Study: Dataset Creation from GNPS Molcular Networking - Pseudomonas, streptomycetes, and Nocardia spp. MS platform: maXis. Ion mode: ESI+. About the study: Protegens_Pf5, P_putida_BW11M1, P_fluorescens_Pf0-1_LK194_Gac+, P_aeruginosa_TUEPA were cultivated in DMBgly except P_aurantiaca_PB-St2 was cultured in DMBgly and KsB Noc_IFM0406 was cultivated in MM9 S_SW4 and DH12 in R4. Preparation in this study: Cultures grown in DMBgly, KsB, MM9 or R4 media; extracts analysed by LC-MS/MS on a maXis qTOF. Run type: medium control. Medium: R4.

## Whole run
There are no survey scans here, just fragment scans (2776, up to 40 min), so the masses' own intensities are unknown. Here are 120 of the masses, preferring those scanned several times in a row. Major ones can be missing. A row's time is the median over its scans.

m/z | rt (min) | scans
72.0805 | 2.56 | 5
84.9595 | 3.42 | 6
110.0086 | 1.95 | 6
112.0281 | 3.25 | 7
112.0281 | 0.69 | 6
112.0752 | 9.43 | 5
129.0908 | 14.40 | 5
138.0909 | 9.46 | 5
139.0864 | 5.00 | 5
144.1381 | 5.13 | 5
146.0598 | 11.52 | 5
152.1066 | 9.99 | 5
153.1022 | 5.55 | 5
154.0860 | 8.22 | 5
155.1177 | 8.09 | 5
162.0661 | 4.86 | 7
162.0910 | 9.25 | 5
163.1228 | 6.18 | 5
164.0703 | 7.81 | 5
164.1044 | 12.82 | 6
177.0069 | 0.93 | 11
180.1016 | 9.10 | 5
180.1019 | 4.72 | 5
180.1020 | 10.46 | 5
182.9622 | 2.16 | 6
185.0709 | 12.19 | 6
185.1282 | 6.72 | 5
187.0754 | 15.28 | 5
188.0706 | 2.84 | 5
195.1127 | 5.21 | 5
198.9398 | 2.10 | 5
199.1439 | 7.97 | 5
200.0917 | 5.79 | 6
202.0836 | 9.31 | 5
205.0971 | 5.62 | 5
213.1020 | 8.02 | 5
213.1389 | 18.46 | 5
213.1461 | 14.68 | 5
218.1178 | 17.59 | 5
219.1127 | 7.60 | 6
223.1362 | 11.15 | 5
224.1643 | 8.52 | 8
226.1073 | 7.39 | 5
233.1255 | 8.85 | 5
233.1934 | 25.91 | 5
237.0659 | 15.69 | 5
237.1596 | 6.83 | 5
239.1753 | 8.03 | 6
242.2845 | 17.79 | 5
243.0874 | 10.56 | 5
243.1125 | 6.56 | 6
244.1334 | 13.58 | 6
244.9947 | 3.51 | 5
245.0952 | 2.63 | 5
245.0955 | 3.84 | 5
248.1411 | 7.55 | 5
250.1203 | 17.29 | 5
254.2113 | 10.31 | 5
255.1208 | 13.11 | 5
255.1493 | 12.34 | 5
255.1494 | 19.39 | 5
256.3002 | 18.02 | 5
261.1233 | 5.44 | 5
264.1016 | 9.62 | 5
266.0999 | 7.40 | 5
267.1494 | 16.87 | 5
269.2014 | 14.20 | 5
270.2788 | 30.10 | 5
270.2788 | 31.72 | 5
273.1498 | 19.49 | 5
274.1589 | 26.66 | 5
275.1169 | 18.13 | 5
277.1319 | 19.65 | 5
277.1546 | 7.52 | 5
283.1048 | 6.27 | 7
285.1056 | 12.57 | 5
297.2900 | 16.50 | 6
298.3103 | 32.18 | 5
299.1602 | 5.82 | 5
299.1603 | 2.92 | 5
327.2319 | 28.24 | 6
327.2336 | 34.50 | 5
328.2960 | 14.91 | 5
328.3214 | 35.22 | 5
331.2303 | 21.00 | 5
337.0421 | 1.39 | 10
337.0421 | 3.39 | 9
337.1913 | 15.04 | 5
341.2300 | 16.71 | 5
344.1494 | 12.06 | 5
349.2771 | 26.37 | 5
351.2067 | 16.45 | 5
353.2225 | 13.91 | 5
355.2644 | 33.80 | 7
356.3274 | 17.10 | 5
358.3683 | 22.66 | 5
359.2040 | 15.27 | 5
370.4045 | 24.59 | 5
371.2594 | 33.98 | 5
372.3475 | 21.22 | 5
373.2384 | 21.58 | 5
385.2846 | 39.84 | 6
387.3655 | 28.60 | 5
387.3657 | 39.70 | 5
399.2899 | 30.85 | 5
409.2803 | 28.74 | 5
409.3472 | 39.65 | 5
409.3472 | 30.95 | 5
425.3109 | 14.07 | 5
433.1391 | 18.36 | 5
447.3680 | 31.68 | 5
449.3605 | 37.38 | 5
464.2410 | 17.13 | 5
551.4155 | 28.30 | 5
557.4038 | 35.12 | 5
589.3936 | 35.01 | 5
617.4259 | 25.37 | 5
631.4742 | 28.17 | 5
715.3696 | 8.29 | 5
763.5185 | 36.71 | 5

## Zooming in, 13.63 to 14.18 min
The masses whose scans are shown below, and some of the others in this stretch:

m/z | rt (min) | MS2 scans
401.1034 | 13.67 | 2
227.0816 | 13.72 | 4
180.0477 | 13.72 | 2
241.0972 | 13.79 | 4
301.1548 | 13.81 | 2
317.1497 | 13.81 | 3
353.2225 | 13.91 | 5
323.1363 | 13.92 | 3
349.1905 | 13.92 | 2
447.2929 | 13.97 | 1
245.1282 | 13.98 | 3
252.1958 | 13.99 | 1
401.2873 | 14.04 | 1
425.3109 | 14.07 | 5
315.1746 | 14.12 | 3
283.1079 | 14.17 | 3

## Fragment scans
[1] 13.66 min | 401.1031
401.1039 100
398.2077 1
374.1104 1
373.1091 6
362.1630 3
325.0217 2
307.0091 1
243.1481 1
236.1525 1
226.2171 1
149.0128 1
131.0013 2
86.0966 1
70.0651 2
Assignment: Neutral losses: CO to 373.1091. Fragments with one fitting formula: 86.0966 C5H12N+, 70.0651 C4H8N+. Often a marker: 86.0966 (leucine or isoleucine immonium), 70.0651 (proline immonium); isomers are possible.

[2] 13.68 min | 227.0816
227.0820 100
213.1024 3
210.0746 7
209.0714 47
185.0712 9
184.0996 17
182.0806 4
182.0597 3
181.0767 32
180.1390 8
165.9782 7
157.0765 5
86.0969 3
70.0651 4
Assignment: Ion C13H11N2O2+, likely [M+H]+ of C13H10N2O2; structure open.
Possible structures for C13H10N2O2 [M+H]+ (probability):
  Sphecoline G, CC(=O)c1nc(O)cc2c1[nH]c1ccccc12, p=13%
  not listed, p=87%

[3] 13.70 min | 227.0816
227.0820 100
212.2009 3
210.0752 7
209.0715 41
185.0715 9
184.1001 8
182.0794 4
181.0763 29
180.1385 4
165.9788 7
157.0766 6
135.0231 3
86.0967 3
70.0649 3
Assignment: Ion C13H11N2O2+, likely [M+H]+ of C13H10N2O2; structure open.
Possible structures for C13H10N2O2 [M+H]+ (probability):
  Sphecoline G, CC(=O)c1nc(O)cc2c1[nH]c1ccccc12, p=13%
  not listed, p=87%

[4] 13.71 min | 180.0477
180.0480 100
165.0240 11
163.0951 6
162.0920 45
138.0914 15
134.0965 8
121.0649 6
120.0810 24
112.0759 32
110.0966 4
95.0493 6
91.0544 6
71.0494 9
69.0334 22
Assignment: Fragments with one fitting formula: 120.0810 C8H10N+, 91.0544 C7H7+. Often a marker: 120.0810 (phenylalanine immonium); isomers are possible.

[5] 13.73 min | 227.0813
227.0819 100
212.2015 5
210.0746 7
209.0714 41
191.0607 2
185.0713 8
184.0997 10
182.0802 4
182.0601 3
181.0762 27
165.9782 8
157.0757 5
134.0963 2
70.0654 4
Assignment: Ion C13H11N2O2+, likely [M+H]+ of C13H10N2O2; structure open.
Possible structures for C13H10N2O2 [M+H]+ (probability):
  Sphecoline G, CC(=O)c1nc(O)cc2c1[nH]c1ccccc12, p=13%
  not listed, p=87%

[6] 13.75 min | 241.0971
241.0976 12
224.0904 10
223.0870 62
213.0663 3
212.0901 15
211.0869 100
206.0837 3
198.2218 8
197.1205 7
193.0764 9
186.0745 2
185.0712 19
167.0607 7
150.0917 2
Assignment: Ion C14H13N2O2+, likely [M+H]+ of C14H12N2O2; structure open.
Possible structures for C14H12N2O2 [M+H]+ (probability):
  3-hydroxy-1-(9H-pyrido[3,4-b]indol-1-yl)propan-1-one, O=C(CCO)c1nccc2c1[nH]c1ccccc12 (in silico), p=19%
  not listed, p=81%

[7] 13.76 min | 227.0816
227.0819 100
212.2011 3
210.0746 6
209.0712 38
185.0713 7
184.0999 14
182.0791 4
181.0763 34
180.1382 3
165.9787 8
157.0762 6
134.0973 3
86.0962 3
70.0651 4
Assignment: Ion C13H11N2O2+, likely [M+H]+ of C13H10N2O2; structure open.
Possible structures for C13H10N2O2 [M+H]+ (probability):
  Sphecoline G, CC(=O)c1nc(O)cc2c1[nH]c1ccccc12, p=13%
  not listed, p=87%

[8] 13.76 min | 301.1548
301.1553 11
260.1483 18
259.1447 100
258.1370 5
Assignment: Neutral losses: C2H2O to 259.1447. Ion C17H21N2O3+, likely [M+H]+ of C17H20N2O3; structure open.

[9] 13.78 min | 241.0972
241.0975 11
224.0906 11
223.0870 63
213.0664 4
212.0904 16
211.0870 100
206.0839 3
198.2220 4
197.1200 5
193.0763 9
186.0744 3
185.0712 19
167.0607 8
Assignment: Ion C14H13N2O2+, likely [M+H]+ of C14H12N2O2; structure open.
Possible structures for C14H12N2O2 [M+H]+ (probability):
  3-hydroxy-1-(9H-pyrido[3,4-b]indol-1-yl)propan-1-one, O=C(CCO)c1nccc2c1[nH]c1ccccc12 (in silico), p=19%
  not listed, p=81%

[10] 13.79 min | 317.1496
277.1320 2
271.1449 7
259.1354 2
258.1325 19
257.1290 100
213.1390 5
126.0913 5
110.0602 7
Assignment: Ion C17H21N2O4+, likely [M+H]+ of C17H20N2O4; structure open.

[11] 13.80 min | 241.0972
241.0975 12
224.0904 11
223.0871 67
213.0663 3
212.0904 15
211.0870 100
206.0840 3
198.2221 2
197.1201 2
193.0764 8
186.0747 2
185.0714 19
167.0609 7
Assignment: Ion C14H13N2O2+, likely [M+H]+ of C14H12N2O2; structure open.
Possible structures for C14H12N2O2 [M+H]+ (probability):
  3-hydroxy-1-(9H-pyrido[3,4-b]indol-1-yl)propan-1-one, O=C(CCO)c1nccc2c1[nH]c1ccccc12 (in silico), p=19%
  not listed, p=81%

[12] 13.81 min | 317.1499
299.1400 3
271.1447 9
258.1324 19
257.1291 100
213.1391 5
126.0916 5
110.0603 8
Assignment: Ion C17H21N2O4+, likely [M+H]+ of C17H20N2O4; structure open.

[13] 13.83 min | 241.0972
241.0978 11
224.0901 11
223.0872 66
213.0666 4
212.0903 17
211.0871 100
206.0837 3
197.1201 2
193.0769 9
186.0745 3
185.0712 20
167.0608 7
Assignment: Ion C14H13N2O2+, likely [M+H]+ of C14H12N2O2; structure open.
Possible structures for C14H12N2O2 [M+H]+ (probability):
  3-hydroxy-1-(9H-pyrido[3,4-b]indol-1-yl)propan-1-one, O=C(CCO)c1nccc2c1[nH]c1ccccc12 (in silico), p=19%
  not listed, p=81%

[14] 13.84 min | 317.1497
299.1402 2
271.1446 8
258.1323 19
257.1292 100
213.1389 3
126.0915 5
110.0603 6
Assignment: Ion C17H21N2O4+, likely [M+H]+ of C17H20N2O4; structure open.

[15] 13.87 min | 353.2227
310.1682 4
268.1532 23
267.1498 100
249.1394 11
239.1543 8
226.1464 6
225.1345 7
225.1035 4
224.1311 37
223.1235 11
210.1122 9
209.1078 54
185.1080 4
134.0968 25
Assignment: Composition C22H29N2O2+; not identified further.

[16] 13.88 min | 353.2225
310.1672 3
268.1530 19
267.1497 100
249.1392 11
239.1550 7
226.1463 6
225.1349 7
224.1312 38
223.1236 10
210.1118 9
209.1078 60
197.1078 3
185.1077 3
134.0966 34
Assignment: Composition C22H29N2O2+; not identified further.

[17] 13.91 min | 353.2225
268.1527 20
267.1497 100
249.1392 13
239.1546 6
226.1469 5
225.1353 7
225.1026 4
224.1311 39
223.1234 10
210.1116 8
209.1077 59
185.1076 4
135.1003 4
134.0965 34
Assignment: Composition C22H29N2O2+; not identified further.

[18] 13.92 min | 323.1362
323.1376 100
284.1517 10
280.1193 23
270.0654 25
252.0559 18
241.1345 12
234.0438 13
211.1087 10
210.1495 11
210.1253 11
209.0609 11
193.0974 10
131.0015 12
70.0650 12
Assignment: Ion C17H20N2NaO3+, likely [M+Na]+ of C17H20N2O3; structure open. Another ion of the same compound would help confirm this.

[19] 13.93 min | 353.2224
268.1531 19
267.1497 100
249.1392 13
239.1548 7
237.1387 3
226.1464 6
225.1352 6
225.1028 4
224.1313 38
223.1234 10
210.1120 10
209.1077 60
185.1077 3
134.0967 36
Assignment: Composition C22H29N2O2+; not identified further.

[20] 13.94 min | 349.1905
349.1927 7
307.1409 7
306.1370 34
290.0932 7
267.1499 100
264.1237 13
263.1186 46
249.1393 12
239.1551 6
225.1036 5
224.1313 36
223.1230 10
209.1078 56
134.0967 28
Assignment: Tentatively CC(=O)C=C(C)Nc1ccc(-c2ccc(NC(C)=CC(C)=O)cc2)cc1 or a related isomer (C22H24N2O2, [M+H]+).
Possible structures for C22H24N2O2 [M+H]+ (probability):
  CC(=O)C=C(C)Nc1ccc(-c2ccc(NC(C)=CC(C)=O)cc2)cc1, p=39%
  not listed, p=61%

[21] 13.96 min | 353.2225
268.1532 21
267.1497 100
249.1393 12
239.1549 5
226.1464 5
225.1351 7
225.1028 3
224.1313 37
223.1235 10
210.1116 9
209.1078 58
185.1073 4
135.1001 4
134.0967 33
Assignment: Composition C22H29N2O2+; not identified further.

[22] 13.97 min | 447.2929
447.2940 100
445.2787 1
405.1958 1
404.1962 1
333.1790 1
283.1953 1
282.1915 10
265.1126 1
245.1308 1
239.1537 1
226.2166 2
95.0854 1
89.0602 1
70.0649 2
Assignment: Fragments with one fitting formula: 95.0854 C7H11+, 89.0602 C4H9O2+, 70.0649 C4H8N+. Often a marker: 70.0649 (proline immonium); isomers are possible.

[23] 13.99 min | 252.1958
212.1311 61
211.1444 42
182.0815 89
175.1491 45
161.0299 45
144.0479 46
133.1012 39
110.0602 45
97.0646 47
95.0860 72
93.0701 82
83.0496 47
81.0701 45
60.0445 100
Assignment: Composition C15H26NO2+; not identified further.

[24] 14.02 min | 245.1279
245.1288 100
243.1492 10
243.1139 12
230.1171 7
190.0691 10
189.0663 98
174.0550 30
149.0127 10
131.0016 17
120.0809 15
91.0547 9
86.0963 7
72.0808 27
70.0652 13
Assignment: Neutral losses: C4H8 to 189.0663. Ion C14H17N2O2+, likely [M+H]+ of C14H16N2O2; structure open.
Possible structures for C14H16N2O2 [M+H]+ (probability):
  cyclo(L-Phe-D-Pro), O=C1NC(Cc2ccccc2)C(=O)N2CCCC12, p=26%
  3-benzylidene-6-propan-2-ylpiperazine-2,5-dione, CC(C)C1NC(=O)C(=Cc2ccccc2)NC1=O, p=8%
  not listed, p=66%

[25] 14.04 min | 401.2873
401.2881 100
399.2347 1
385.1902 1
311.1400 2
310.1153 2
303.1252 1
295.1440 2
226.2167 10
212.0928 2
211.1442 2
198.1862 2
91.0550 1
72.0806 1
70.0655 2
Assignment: Fragments with one fitting formula: 91.0550 C7H7+, 72.0806 C4H10N+, 70.0655 C4H8N+. Often a marker: 70.0655 (proline immonium); isomers are possible.

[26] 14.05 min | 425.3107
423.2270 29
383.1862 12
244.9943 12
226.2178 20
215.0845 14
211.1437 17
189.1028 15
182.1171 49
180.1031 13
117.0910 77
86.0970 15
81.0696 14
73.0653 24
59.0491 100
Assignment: Fragments with one fitting formula: 86.0970 C5H12N+, 81.0696 C6H9+, 73.0653 C4H9O+, 59.0491 C3H7O+.

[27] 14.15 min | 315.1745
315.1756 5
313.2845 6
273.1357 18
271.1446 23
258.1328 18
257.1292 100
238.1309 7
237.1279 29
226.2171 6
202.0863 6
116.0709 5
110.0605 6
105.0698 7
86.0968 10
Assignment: Neutral losses: C6H6 to 237.1279. Fragments with one fitting formula: 116.0709 C5H10NO2+, 110.0605 C6H8NO+, 105.0698 C8H9+, 86.0968 C5H12N+.

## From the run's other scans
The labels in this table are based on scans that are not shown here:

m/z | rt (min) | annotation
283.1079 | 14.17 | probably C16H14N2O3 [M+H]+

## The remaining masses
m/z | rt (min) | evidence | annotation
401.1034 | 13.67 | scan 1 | unknown
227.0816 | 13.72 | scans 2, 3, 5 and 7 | probably C13H10N2O2 [M+H]+
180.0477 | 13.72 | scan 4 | unknown
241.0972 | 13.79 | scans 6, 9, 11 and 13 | probably C14H12N2O2 [M+H]+
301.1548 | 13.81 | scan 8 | probably C17H20N2O3 [M+H]+
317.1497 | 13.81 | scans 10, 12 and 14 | probably C17H20N2O4 [M+H]+
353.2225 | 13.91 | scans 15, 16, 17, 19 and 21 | C22H29N2O2+
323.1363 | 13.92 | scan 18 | probably C17H20N2O3 [M+Na]+
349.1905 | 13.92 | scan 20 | tentatively CC(=O)C=C(C)Nc1ccc(-c2ccc(NC(C)=CC(C)=O)cc2)cc1 or an isomer, C22H24N2O2 [M+H]+
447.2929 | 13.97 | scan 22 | unknown
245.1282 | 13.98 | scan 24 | probably C14H16N2O2 [M+H]+
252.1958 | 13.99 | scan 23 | C15H26NO2+
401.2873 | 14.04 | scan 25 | unknown
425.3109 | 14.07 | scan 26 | unknown
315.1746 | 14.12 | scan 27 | unknown